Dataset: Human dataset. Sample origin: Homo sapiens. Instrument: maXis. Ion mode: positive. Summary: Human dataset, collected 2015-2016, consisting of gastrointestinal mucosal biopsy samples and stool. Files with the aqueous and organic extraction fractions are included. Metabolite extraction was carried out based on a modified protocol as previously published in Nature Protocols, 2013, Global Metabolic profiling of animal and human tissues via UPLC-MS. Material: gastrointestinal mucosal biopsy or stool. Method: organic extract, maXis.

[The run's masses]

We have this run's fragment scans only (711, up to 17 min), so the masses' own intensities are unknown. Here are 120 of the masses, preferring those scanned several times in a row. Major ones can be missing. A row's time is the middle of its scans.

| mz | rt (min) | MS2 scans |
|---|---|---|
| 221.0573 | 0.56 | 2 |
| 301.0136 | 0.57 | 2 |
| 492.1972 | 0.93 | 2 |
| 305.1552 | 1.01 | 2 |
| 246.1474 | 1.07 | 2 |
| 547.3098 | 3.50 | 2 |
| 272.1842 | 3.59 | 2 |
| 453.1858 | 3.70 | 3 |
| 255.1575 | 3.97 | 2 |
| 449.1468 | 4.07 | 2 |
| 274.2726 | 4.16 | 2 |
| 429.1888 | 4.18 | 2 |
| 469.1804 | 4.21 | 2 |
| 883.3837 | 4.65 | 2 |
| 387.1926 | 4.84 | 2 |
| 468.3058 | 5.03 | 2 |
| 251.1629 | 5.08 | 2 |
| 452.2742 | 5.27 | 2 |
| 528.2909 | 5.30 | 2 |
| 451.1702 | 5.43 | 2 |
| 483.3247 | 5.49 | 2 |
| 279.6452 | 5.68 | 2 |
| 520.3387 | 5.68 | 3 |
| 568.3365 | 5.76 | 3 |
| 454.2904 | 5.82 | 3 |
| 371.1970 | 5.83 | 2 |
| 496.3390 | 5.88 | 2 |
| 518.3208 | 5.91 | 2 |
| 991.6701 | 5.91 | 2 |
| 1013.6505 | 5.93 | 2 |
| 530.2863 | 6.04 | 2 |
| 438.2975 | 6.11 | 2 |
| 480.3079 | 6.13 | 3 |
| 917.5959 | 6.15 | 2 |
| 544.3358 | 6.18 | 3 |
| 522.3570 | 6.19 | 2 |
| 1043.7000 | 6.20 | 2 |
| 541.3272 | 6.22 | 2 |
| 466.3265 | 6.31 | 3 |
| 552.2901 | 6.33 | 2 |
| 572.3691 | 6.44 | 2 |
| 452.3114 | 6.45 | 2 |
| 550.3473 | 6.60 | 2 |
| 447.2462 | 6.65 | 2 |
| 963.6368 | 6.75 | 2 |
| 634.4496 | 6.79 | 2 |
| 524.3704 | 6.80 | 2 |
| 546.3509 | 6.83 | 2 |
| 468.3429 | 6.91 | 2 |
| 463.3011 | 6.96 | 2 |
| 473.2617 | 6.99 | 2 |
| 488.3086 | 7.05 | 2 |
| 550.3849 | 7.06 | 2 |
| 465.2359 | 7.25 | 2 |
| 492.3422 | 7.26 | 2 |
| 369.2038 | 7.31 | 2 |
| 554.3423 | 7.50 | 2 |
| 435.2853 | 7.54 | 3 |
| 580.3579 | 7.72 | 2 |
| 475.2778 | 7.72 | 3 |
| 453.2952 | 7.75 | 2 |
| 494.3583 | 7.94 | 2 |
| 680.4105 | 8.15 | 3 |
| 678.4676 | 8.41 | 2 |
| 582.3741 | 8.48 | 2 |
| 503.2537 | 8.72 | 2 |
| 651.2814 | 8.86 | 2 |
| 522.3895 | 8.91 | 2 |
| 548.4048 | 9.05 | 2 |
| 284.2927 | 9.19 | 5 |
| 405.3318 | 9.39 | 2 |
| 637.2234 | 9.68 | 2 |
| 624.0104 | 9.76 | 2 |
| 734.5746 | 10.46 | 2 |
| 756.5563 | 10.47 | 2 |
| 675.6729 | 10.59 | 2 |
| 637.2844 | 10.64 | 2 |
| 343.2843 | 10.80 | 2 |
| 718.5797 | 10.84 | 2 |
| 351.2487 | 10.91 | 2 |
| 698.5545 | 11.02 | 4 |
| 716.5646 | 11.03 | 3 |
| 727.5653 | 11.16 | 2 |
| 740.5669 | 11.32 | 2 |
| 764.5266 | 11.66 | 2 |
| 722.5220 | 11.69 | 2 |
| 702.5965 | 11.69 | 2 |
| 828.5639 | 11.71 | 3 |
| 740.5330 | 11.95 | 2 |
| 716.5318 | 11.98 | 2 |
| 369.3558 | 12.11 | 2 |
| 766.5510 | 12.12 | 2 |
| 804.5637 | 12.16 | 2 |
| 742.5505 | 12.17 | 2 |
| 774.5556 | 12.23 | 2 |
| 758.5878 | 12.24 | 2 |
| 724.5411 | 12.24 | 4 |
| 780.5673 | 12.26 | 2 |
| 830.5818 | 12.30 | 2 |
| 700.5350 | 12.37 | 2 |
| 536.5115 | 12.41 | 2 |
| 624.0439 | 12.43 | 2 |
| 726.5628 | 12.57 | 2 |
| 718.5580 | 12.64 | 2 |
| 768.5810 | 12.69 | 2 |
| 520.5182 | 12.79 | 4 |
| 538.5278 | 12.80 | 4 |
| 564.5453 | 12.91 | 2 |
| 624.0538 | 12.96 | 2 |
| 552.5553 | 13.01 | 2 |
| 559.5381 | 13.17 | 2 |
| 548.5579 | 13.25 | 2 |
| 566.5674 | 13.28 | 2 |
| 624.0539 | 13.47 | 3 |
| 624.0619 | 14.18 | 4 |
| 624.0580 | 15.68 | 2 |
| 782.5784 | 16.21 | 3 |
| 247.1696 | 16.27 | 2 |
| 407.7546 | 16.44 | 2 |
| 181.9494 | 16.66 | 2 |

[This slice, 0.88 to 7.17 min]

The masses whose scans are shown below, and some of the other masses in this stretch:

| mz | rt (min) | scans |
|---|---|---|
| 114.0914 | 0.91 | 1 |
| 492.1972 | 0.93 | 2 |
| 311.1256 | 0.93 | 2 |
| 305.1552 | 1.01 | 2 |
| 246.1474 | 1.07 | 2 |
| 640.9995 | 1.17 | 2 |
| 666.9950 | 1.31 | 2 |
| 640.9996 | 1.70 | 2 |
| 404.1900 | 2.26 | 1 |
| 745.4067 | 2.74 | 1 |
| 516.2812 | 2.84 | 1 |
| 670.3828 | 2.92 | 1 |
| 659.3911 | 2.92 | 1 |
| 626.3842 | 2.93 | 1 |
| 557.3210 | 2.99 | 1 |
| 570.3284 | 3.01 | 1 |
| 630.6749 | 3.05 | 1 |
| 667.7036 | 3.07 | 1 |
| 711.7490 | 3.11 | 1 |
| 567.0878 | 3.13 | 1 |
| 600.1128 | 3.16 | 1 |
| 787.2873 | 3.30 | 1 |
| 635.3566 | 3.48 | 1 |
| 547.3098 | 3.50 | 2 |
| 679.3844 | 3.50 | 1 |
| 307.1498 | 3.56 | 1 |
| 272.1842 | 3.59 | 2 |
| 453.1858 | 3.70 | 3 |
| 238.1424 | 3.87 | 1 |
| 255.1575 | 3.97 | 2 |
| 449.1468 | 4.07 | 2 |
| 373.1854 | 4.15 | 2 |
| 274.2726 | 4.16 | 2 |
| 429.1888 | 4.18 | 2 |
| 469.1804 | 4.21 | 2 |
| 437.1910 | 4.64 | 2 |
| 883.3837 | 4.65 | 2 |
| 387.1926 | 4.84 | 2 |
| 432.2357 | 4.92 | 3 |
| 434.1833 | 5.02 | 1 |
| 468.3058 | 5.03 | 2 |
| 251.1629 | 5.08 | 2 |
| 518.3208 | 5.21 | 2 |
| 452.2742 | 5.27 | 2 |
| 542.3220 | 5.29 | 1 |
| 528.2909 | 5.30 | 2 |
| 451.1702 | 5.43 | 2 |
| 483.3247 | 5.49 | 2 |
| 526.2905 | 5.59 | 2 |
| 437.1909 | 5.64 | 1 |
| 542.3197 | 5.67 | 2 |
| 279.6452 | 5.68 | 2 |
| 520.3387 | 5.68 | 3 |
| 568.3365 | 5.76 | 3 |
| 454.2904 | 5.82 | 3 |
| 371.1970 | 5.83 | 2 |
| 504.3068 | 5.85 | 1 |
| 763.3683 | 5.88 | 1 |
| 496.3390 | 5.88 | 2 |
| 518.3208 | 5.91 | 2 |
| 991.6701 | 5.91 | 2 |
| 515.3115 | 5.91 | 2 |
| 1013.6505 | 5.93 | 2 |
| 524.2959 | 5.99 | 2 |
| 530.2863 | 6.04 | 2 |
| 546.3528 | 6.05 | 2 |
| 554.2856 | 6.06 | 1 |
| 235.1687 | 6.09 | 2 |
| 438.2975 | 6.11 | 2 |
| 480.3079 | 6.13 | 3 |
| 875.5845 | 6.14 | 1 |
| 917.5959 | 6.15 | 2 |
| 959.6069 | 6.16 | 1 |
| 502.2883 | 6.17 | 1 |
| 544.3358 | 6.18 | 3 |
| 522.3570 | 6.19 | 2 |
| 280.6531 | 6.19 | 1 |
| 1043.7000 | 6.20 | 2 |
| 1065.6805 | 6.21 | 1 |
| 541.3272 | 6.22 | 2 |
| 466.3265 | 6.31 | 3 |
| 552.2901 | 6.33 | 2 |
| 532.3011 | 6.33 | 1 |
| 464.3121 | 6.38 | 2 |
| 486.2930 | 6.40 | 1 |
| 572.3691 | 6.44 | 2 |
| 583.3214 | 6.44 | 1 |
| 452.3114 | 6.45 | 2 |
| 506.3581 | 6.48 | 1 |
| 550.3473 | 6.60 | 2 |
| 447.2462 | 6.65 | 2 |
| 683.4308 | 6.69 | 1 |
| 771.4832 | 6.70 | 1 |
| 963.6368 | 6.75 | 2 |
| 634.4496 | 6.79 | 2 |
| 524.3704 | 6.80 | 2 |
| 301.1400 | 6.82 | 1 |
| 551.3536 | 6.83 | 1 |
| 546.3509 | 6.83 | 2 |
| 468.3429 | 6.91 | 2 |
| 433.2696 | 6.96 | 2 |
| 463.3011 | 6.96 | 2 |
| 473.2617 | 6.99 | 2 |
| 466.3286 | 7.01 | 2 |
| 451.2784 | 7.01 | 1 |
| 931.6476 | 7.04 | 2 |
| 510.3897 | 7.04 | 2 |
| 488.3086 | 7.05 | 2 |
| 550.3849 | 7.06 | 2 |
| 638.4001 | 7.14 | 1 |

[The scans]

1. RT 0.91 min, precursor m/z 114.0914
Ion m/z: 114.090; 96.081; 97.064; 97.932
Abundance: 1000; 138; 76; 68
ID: Ion C6H12NO+, likely [M+H]+ of C6H11NO; structure open. Confidence 0.91.
Structure candidates for C6H11NO [M+H]+, most likely first: 5-imino-3-methylpent-1-en-2-ol, C=C(O)C(C)CC=N (12%); 5-imino-3-methylpentan-2-one, CC(=O)C(C)CC=N (6%); none of these (82%)
Fragment ions: 114.090 C6H12NO+ precursor; 97.064 C6H9O+ (NH3 lost); 96.081 C6H10N+ (H2O lost)

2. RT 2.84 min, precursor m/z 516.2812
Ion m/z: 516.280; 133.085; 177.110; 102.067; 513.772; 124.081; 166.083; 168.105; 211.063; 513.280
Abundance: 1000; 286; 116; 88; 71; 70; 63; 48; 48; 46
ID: Unassigned.

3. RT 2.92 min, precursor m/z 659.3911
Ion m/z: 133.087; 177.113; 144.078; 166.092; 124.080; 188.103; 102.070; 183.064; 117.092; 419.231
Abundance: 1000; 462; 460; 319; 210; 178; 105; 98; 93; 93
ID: By mass alone: 117.092 C6H13O2+.

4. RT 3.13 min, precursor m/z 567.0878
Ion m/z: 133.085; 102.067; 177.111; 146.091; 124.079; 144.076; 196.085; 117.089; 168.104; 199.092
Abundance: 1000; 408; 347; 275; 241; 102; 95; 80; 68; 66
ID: Formula candidates: C27H18F3N4O5S+, score 0.13.

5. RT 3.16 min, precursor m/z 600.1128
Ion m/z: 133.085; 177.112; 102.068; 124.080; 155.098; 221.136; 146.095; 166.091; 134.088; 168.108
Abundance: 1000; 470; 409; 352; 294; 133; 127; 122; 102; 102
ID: No annotation.

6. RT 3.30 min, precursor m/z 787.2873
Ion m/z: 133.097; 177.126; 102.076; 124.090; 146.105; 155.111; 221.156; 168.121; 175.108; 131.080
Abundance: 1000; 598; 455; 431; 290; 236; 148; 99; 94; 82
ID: By mass alone: 131.080 C5H11N2O2+.

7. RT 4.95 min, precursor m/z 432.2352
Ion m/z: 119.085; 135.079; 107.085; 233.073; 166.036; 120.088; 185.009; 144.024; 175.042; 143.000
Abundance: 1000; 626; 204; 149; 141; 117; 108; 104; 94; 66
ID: Composition C24H34NO6+; not identified further. Confidence 0.96.
Fragment ions: 135.079 C9H11O+; 119.085 C9H11+; 107.085 C8H11+

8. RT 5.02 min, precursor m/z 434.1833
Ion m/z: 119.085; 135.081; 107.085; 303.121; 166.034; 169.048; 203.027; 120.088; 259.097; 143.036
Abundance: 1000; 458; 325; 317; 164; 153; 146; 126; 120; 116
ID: By mass alone: 119.085 C9H11+, 107.085 C8H11+.

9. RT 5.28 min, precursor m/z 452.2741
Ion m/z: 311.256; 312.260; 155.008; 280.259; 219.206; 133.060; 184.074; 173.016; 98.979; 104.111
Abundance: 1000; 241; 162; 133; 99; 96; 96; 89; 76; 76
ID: Composition C21H43NO7P+; not identified further. Confidence 0.93. Likely class: Glycerophospholipids.
Fragment ions: 311.256 C19H35O3+

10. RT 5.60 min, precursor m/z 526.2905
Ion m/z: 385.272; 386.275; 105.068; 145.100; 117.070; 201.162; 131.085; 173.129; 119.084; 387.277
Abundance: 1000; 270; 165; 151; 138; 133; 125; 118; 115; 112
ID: Composition C27H45NO7P+; not identified further. Confidence 0.98. Likely class: Glycerophospholipids.
Fragment ions: 385.272 C25H37O3+; 201.162 C15H21+; 145.100 C11H13+; 131.085 C10H11+; 119.084 C9H11+; 117.070 C9H9+; 105.068 C8H9+

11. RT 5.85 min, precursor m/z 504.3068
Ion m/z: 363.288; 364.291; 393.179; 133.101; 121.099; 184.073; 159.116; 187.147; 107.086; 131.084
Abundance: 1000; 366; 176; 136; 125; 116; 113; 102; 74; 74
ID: Composition C25H47NO7P+; not identified further. Confidence 0.98. Likely class: Glycerophospholipids.
Fragment ions: 363.288 C23H39O3+; 187.147 C14H19+; 159.116 C12H15+; 133.101 C10H13+; 131.084 C10H11+; 107.086 C8H11+

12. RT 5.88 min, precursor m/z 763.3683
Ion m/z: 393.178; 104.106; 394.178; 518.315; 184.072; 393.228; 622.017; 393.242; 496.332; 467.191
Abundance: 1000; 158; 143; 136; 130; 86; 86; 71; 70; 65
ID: Tentative composition C38H62NaO10P2+. Another ion of the same compound would help confirm this. Confidence 0.72.

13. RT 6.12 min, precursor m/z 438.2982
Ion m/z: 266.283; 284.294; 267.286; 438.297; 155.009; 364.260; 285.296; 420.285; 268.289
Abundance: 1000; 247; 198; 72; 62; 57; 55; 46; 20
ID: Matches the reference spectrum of LPE O-16:1: C21H44NO6P, ion [M+H]+. Compound class: ether lysophosphatidylethanolamine.
Fragment ions: 438.297 C21H45NO6P+ precursor; 420.285 C21H43NO5P+ (H2O lost); 364.260 C18H39NO4P+ (C3H6O2 lost); 284.294 C18H38NO+; 266.283 C18H36N+; 155.009 C3H8O5P+

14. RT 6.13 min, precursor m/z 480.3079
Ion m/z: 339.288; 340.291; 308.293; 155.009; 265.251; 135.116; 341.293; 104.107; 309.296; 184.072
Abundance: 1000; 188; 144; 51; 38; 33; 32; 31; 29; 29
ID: Fragments are those of a lysophosphatidylethanolamine. Mass fits LPE 18:1, C23H46NO7P, as [M+H]+.
Fragment ions: 339.288 C21H39O3+; 308.293 C20H38NO+; 155.009 C3H8O5P+

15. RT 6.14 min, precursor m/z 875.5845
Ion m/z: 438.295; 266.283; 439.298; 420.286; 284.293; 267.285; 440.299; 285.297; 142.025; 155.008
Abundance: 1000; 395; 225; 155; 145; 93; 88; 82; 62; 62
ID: Elutes with scan 13, and the two masses fit one molecule, C21H44NO6P, as [M+H]+ there and [2M+H]+ here. That would make the ion C42H89N2O12P2+.
Fragment ions: 284.293 C18H38NO+; 266.283 C18H36N+; 142.025 C2H9NO4P+

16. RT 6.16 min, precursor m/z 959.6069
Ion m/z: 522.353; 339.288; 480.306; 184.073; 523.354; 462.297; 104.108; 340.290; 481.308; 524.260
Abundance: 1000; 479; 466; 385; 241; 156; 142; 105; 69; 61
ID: Elutes with scan 14, and the two masses fit one molecule, C23H46NO7P, as [M+H]+ there and [2M+H]+ here. So this ion is probably C46H93N2O14P2+.
Fragment ions: 339.288 C21H39O3+; 184.073 C5H15NO4P+; 104.108 C5H14NO+

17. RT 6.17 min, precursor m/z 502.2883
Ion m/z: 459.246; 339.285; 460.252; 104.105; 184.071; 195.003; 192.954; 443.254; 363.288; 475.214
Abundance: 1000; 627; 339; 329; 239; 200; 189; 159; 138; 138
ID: Elutes with scan 14, and the two masses fit one molecule, C23H46NO7P, as [M+H]+ there and [M+Na]+ here. The ion is then C23H46NNaO7P+.
Fragment ions: 459.246 C21H41NaO7P+ (C2H5N lost); 104.105 C5H14NO+

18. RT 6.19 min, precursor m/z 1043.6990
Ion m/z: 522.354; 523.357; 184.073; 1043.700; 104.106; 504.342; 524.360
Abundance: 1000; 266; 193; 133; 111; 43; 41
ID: Composition C52H105N2O14P2+; not identified further. Much of the strong signal is not assigned to this ion.

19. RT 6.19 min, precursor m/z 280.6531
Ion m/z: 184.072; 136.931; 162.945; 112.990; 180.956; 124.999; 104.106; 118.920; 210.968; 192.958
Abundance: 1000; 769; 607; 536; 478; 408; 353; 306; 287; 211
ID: Reads as inorganic or metal-containing ion. Confidence 0.80.

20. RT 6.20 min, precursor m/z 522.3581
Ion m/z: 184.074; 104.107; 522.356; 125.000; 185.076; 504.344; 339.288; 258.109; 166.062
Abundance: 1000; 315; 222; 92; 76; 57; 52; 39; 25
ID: C26H52NO7P, seen as [M+H]+: LPC 18:1. (lysophosphatidylcholine).
Fragment ions: 522.356 C26H53NO7P+ precursor; 504.344 C26H51NO6P+ (H2O lost); 339.288 C21H39O3+; 166.062 C5H13NO3P+; 125.000 C2H6O4P+; 104.107 C5H14NO+

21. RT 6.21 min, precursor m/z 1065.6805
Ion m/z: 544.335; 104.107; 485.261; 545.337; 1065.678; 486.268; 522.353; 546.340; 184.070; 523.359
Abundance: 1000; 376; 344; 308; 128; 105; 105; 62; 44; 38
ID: Comes out with scan 20, and the two masses fit one molecule, C26H52NO7P, as [M+H]+ there and [2M+Na]+ here. So this ion is probably C52H104N2NaO14P2+.

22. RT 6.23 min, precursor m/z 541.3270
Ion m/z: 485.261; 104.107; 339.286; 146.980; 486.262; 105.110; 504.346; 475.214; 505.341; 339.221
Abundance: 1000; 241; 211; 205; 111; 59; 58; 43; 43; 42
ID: Losses from the precursor: C4H8 to 485.261. By mass alone: 104.107 C5H14NO+. Possible markers: 104.107 (choline).

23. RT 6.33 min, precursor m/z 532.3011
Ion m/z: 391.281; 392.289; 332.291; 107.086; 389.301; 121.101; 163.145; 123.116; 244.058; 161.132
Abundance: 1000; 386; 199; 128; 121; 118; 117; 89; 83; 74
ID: Tentative composition C26H47NO8P+.
Fragment ions: 392.289 C20H43NO4P+; 391.281 C24H39O4+; 389.301 C25H41O3+; 161.132 C12H17+; 123.116 C9H15+; 121.101 C9H13+; 107.086 C8H11+

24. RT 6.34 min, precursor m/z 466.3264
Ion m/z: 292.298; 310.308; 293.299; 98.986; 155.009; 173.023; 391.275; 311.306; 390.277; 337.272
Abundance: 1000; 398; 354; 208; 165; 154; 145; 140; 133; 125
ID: A weak lead: LPE O-18:1, C23H48NO6P, [M+H]+. A better scan would help confirm this. Confidence 0.53.
Fragment ions: 390.277 C20H41NO4P+ (C3H8O2 lost); 337.272 C21H37O3+; 310.308 C20H40NO+; 292.298 C20H38N+; 155.009 C3H8O5P+

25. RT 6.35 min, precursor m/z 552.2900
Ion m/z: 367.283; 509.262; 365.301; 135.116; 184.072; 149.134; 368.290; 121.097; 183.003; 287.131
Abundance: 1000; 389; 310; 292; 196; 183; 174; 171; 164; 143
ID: Tentative composition C25H47NO10P+. Confidence 0.55.
Fragment ions: 368.290 C18H43NO4P+; 367.283 C22H39O4+; 365.301 C23H41O3+; 184.072 C5H15NO4P+; 183.003 C4H8O6P+; 135.116 C10H15+

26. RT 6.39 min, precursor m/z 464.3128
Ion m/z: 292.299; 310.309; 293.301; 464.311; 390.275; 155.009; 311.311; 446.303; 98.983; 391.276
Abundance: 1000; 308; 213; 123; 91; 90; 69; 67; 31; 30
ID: [M+H]+ of LPE O-18:2, C23H46NO6P; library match, given at the level the spectrum supports.
Fragment ions: 464.311 C23H47NO6P+ precursor; 446.303 C23H45NO5P+ (H2O lost); 390.275 C20H41NO4P+ (C3H6O2 lost); 310.309 C20H40NO+; 292.299 C20H38N+; 155.009 C3H8O5P+

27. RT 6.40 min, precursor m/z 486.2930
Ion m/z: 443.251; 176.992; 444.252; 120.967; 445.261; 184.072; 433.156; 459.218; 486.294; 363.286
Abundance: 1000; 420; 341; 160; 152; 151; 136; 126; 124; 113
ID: Appears at about the same time as scan 26, and together they fit one molecule, C23H46NO6P, as [M+H]+ there and [M+Na]+ here. The ion is then C23H46NNaO6P+.
Fragment ions: 486.294 C23H46NNaO6P+ precursor; 443.251 C21H41NaO6P+ (C2H5N lost); 363.286 C21H40NaO3+; 176.992 C3H7NaO5P+; 120.967 C2H2O4P+

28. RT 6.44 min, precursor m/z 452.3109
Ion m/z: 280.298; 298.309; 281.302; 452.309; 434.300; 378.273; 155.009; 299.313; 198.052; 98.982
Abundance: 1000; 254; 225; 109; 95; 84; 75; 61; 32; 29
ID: A weak lead: LPE O-17:1, C22H46NO6P, [M+H]+. Confidence 0.61.
Fragment ions: 452.309 C22H47NO6P+ precursor; 434.300 C22H45NO5P+ (H2O lost); 378.273 C19H41NO4P+ (C3H6O2 lost); 298.309 C19H40NO+; 280.298 C19H38N+; 155.009 C3H8O5P+

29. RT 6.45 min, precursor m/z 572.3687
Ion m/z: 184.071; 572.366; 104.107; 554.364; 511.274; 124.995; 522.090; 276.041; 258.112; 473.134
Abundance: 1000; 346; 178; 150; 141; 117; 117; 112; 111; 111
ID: Composition C30H55NO7P+; not identified further. Confidence 0.93. Likely class: Glycerophospholipids.
Fragment ions: 572.366 C30H55NO7P+ precursor; 258.112 C15H16NO3+; 184.071 C5H15NO4P+; 104.107 C5H14NO+

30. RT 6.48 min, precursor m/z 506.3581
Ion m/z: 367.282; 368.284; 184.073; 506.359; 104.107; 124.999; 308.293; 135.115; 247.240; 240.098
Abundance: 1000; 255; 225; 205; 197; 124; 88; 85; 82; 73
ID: Composition C26H53NO6P+; not identified further.

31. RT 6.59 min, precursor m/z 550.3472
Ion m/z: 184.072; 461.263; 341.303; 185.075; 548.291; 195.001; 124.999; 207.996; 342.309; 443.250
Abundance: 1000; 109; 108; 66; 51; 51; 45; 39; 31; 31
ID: Probably PC 19:1, C27H52NO8P, as [M+H]+. Confidence 0.73.
Fragment ions: 461.263 C23H42O7P+ (C4H11NO lost); 341.303 C21H41O3+; 184.072 C5H15NO4P+; 124.999 C2H6O4P+

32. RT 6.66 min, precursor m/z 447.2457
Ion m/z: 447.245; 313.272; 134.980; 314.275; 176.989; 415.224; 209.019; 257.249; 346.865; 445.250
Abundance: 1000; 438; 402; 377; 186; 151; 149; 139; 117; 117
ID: Ion C20H41NaO7P+, likely [M+Na]+ of C20H41O7P; structure open. A better scan would help confirm this. Confidence 0.71.
Structure candidates for C20H41O7P [M+Na]+, most likely first: CCCCCCCCCCCCCCCC(=O)OCC(O)COP(=O)(O)OC (25%); none of these (75%)
Fragment ions: 447.245 C20H41NaO7P+ precursor; 415.224 C19H37NaO6P+ (CH4O lost); 313.272 C19H37O3+; 134.980 CH5NaO4P+

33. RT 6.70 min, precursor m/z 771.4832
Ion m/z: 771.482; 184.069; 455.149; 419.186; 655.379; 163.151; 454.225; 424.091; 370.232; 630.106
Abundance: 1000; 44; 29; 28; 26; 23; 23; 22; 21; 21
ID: Tentative composition C39H72NaO13+. Another ion of the same compound would help confirm this.

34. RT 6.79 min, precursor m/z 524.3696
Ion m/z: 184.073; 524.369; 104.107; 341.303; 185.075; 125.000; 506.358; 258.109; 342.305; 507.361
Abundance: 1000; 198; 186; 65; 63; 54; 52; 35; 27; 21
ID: [M+H]+ of LPC 18:0, C26H54NO7P (rule-based lipid annotation).
Fragment ions: 524.369 C26H55NO7P+ precursor; 506.358 C26H53NO6P+ (H2O lost); 341.303 C21H41O3+; 184.073 C5H15NO4P+; 125.000 C2H6O4P+; 104.107 C5H14NO+

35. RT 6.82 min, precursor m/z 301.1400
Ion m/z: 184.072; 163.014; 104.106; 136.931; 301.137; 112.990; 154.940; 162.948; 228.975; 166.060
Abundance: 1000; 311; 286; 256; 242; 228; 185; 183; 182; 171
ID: By mass alone: 104.106 C5H14NO+. Possible markers: 104.106 (choline).

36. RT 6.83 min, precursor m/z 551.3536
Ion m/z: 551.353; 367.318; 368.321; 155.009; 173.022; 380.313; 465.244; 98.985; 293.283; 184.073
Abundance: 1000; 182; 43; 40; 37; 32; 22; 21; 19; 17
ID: Tentative composition C29H52NaO8+. Another ion of the same compound would help confirm this. Confidence 0.70.
Fragment ions: 551.353 C29H52NaO8+ precursor; 465.244 C23H38NaO8+ (C6H14 lost); 293.283 C20H37O+

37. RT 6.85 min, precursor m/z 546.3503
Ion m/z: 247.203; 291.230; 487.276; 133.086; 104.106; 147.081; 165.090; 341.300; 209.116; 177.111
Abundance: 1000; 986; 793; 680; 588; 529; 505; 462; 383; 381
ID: Elutes with scan 34, and together they fit one molecule, C26H54NO7P, as [M+H]+ there and [M+Na]+ here. Probably LPC 18:0, C26H54NO7P, as [M+Na]+. A better scan would help confirm this. Confidence 0.83.
Fragment ions: 487.276 C23H45NaO7P+ (C3H9N lost); 341.300 C21H41O3+; 209.116 C12H17O3+; 165.090 C10H13O2+; 147.081 C10H11O+; 104.106 C5H14NO+

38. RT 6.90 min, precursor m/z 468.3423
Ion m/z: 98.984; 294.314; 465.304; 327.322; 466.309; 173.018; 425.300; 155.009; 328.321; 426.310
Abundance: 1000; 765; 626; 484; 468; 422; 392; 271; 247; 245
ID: Probably LPE O-18:0, C23H50NO6P, as [M+H]+. A better scan would help confirm this. Confidence 0.78.
Fragment ions: 425.300 C21H46O6P+ (C2H5N lost); 328.321 C20H42NO2+; 327.322 C21H43O2+; 294.314 C20H40N+; 155.009 C3H8O5P+; 98.984 H4O4P+

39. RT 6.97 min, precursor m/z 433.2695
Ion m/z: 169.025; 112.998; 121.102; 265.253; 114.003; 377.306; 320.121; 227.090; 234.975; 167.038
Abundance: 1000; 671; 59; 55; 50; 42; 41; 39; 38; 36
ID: Tentative composition C22H42O6P+. A better scan would help confirm this. Confidence 0.78.
Structure candidates for C22H41O6P [M+H]+, most likely first: CCCCCCCCC=CCCCCCCCC(=O)OCC1COP(=O)(OC)O1 (15%); none of these (85%)
Fragment ions: 265.253 C18H33O+; 169.025 C4H10O5P+; 121.102 C9H13+; 112.998 CH6O4P+

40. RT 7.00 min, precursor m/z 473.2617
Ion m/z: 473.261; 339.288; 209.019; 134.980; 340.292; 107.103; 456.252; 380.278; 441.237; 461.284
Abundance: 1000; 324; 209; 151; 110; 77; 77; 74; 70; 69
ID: Tentative composition C22H43NaO7P+. A better scan would help confirm this.

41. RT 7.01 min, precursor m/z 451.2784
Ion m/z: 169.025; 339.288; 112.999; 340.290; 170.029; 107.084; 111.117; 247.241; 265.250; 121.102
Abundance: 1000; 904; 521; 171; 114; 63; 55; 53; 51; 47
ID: Ion C22H44O7P+, likely [M+H]+ of C22H43O7P; structure open. Confidence 0.91. Likely class: Glycerophospholipids.
Fragment ions: 339.288 C21H39O3+; 265.250 C18H33O+; 247.241 C18H31+; 169.025 C4H10O5P+; 121.102 C9H13+; 112.999 CH6O4P+; 111.117 C8H15+; 107.084 C8H11+

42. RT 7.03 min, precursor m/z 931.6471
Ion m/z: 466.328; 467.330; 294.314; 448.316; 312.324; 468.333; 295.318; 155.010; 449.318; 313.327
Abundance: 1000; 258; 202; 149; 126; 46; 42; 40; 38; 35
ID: Tentative composition C46H97N2O12P2+. Confidence 0.80.
Fragment ions: 312.324 C20H42NO+; 294.314 C20H40N+

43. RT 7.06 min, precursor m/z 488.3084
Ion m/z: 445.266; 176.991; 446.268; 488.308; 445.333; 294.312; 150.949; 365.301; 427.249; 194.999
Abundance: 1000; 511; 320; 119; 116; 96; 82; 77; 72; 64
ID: Probably LPE O-18:1, C23H48NO6P, as [M+Na]+. Confidence 0.76.
Fragment ions: 488.308 C23H48NNaO6P+ precursor; 445.266 C21H43NaO6P+ (C2H5N lost); 365.301 C21H42NaO3+; 294.312 C20H40N+; 176.991 C3H7NaO5P+

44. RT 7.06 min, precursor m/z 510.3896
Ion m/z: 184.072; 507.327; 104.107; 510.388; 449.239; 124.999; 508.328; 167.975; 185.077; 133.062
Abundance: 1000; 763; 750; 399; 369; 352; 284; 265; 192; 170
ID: Composition C26H57NO6P+; not identified further.

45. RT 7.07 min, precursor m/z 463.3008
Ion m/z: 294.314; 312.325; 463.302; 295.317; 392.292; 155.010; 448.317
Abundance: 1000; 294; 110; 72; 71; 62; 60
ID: Composition C25H44NaO6+; not identified further. Another ion of the same compound would help confirm this.

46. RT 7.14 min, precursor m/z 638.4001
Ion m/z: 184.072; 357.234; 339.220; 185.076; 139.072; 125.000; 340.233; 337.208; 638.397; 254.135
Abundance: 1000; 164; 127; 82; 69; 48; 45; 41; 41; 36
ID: A weak lead: PS 25:0, C31H60NO10P, [M+H]+. Confidence 0.60.
Fragment ions: 638.397 C31H61NO10P+ precursor; 340.233 C15H34NO7+; 184.072 C5H15NO4P+; 125.000 C2H6O4P+

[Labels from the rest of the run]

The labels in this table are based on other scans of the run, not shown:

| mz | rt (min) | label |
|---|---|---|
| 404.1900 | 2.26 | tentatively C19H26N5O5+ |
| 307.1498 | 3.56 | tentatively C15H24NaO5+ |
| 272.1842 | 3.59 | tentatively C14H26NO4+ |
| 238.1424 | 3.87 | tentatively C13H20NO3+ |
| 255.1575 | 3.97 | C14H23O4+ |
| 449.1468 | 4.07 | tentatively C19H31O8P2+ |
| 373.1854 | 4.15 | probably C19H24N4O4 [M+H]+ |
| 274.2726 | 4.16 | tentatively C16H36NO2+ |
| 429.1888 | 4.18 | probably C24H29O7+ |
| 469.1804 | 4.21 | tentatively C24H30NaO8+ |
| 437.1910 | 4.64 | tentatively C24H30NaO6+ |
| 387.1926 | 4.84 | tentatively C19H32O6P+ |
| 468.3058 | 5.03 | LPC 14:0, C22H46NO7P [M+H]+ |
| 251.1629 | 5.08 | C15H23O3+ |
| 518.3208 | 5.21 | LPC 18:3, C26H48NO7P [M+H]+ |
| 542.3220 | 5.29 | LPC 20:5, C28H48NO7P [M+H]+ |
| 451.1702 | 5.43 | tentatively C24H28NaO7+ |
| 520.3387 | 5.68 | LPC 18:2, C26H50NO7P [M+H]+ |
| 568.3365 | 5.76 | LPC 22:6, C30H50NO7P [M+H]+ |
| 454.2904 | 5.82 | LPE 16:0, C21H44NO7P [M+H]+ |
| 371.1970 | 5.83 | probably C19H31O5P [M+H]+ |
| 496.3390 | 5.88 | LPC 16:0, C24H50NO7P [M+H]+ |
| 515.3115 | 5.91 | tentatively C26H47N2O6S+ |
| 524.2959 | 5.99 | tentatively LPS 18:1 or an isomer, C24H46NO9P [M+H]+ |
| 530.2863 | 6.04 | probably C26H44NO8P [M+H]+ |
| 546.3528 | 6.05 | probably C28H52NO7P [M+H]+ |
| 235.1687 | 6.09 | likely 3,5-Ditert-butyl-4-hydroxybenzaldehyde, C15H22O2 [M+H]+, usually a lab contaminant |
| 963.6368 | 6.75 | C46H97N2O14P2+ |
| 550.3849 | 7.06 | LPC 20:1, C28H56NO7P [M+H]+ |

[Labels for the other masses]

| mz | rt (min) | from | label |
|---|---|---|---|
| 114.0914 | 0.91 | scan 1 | probably C6H11NO [M+H]+ |
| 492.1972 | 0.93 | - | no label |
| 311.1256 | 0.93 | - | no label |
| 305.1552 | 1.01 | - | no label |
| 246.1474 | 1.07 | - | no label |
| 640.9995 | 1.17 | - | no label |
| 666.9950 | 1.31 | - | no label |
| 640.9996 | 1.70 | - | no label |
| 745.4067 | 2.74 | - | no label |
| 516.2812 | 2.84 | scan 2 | no label |
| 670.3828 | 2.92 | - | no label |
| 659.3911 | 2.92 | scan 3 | no label |
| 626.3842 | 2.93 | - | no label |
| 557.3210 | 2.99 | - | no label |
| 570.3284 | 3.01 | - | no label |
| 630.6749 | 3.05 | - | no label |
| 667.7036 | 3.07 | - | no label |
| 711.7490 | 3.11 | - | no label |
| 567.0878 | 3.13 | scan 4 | no label |
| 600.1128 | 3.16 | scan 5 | no label |
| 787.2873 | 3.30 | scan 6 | no label |
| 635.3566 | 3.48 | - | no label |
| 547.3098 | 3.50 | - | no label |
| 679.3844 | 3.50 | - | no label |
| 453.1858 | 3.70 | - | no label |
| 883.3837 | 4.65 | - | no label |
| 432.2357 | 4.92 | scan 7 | C24H34NO6+ |
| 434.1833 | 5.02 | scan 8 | no label |
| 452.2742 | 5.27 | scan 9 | C21H43NO7P+ |
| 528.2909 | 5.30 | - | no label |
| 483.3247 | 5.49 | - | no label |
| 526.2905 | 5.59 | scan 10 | C27H45NO7P+ |
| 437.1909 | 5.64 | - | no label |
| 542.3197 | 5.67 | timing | probably [M+Na]+ of the molecule that gives 520.3387 (LPC 18:2) |
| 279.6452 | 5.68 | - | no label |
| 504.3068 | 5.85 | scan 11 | C25H47NO7P+ |
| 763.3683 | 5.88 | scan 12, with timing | probably [2M+Na]+ of the molecule that gives 371.1970 (C19H31O5P) |
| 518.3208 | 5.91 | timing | probably [M+Na]+ of the molecule that gives 496.3390 (LPC 16:0) |
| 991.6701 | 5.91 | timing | probably [2M+H]+ of the molecule that gives 496.3390 (LPC 16:0) |
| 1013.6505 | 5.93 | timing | probably [2M+Na]+ of the molecule that gives 496.3390 (LPC 16:0) |
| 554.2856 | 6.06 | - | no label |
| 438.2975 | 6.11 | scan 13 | putatively LPE O-16:1, C21H44NO6P [M+H]+ |
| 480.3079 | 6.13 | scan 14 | LPE 18:1, C23H46NO7P [M+H]+ |
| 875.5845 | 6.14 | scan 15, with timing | probably [2M+H]+ of the molecule that gives 438.2975 (putatively LPE O-16:1) |
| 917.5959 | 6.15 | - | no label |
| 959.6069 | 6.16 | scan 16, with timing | probably [2M+H]+ of the molecule that gives 480.3079 (LPE 18:1) |
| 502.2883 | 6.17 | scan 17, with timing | probably [M+Na]+ of the molecule that gives 480.3079 (LPE 18:1) |
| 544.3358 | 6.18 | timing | probably [M+Na]+ of the molecule that gives 522.3570 (putatively LPC 18:1) |
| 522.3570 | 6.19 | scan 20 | putatively LPC 18:1, C26H52NO7P [M+H]+ |
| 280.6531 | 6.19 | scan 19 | probably an inorganic or metal-containing ion |
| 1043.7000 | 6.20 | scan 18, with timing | probably [2M+H]+ of the molecule that gives 522.3570 (putatively LPC 18:1) |
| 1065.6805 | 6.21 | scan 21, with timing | probably [2M+Na]+ of the molecule that gives 522.3570 (putatively LPC 18:1) |
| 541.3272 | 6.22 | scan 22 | no label |
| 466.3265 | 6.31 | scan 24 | tentatively LPE O-18:1, C23H48NO6P [M+H]+ |
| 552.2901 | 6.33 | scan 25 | tentatively C25H47NO10P+ |
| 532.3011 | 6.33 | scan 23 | tentatively C26H47NO8P+ |
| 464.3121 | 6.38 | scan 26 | putatively LPE O-18:2, C23H46NO6P [M+H]+ |
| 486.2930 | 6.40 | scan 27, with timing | probably [M+Na]+ of the molecule that gives 464.3121 (putatively LPE O-18:2) |
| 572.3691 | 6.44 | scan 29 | C30H55NO7P+ |
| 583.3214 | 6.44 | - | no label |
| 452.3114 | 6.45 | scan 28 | tentatively LPE O-17:1, C22H46NO6P [M+H]+ |
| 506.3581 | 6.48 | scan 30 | probably C26H53NO6P+ |
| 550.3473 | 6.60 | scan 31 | likely PC 19:1, C27H52NO8P [M+H]+ |
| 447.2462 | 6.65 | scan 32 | probably C20H41O7P [M+Na]+ |
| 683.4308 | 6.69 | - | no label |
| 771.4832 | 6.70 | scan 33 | tentatively C39H72NaO13+ |
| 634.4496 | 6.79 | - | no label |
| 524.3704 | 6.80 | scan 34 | LPC 18:0, C26H54NO7P [M+H]+ |
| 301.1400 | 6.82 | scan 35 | no label |
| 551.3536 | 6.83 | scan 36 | tentatively C29H52NaO8+ |
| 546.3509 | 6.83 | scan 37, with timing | probably [M+Na]+ of the molecule that gives 524.3704 (LPC 18:0) |
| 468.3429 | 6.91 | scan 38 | likely LPE O-18:0, C23H50NO6P [M+H]+ |
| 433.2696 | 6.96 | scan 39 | tentatively C22H42O6P+ |
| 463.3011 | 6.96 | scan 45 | probably C25H44NaO6+ |
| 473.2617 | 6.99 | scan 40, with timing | probably [M+Na]+ of the molecule that gives 451.2784 (C22H43O7P) |
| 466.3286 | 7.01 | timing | probably [M+H]+ of the molecule that gives 488.3086 (likely LPE O-18:1) |
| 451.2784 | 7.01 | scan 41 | probably C22H43O7P [M+H]+ |
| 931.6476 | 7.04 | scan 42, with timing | probably [2M+H]+ of the molecule that gives 488.3086 (likely LPE O-18:1) |
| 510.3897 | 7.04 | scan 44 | probably C26H57NO6P+ |
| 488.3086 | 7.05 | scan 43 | likely LPE O-18:1, C23H48NO6P [M+Na]+ |
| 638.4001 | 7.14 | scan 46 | tentatively PS 25:0, C31H60NO10P [M+H]+ |

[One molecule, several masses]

- At 5.68 min, 2 masses probably come from one molecule, LPC 18:2 (C26H50NO7P): 520.3387 [M+H]+ and 542.3197 [M+Na]+.
- At 5.83 min, 2 masses probably come from one molecule, C19H31O5P: 371.1970 [M+H]+ and 763.3683 [2M+Na]+.
- At 5.88 min, 4 masses probably come from one molecule, LPC 16:0 (C24H50NO7P): 496.3390 [M+H]+, 518.3208 [M+Na]+, 991.6701 [2M+H]+ and 1013.6505 [2M+Na]+.
- At 6.11 min, 2 masses probably come from one molecule, putatively LPE O-16:1 (C21H44NO6P): 438.2975 [M+H]+ and 875.5845 [2M+H]+.
- At 6.13 min, 3 masses probably come from one molecule, LPE 18:1 (C23H46NO7P): 480.3079 [M+H]+, 502.2883 [M+Na]+ and 959.6069 [2M+H]+.
- At 6.19 min, 4 masses probably come from one molecule, putatively LPC 18:1 (C26H52NO7P): 522.3570 [M+H]+, 544.3358 [M+Na]+, 1043.7000 [2M+H]+ and 1065.6805 [2M+Na]+.
- At 6.38 min, 2 masses probably come from one molecule, putatively LPE O-18:2 (C23H46NO6P): 464.3121 [M+H]+ and 486.2930 [M+Na]+.
- At 6.80 min, 2 masses probably come from one molecule, LPC 18:0 (C26H54NO7P): 524.3704 [M+H]+ and 546.3509 [M+Na]+.
- At 7.01 min, 2 masses probably come from one molecule, C22H43O7P: 451.2784 [M+H]+ and 473.2617 [M+Na]+.
- At 7.05 min, 3 masses probably come from one molecule, likely LPE O-18:1 (C23H48NO6P): 488.3086 [M+Na]+, 466.3286 [M+H]+ and 931.6476 [2M+H]+.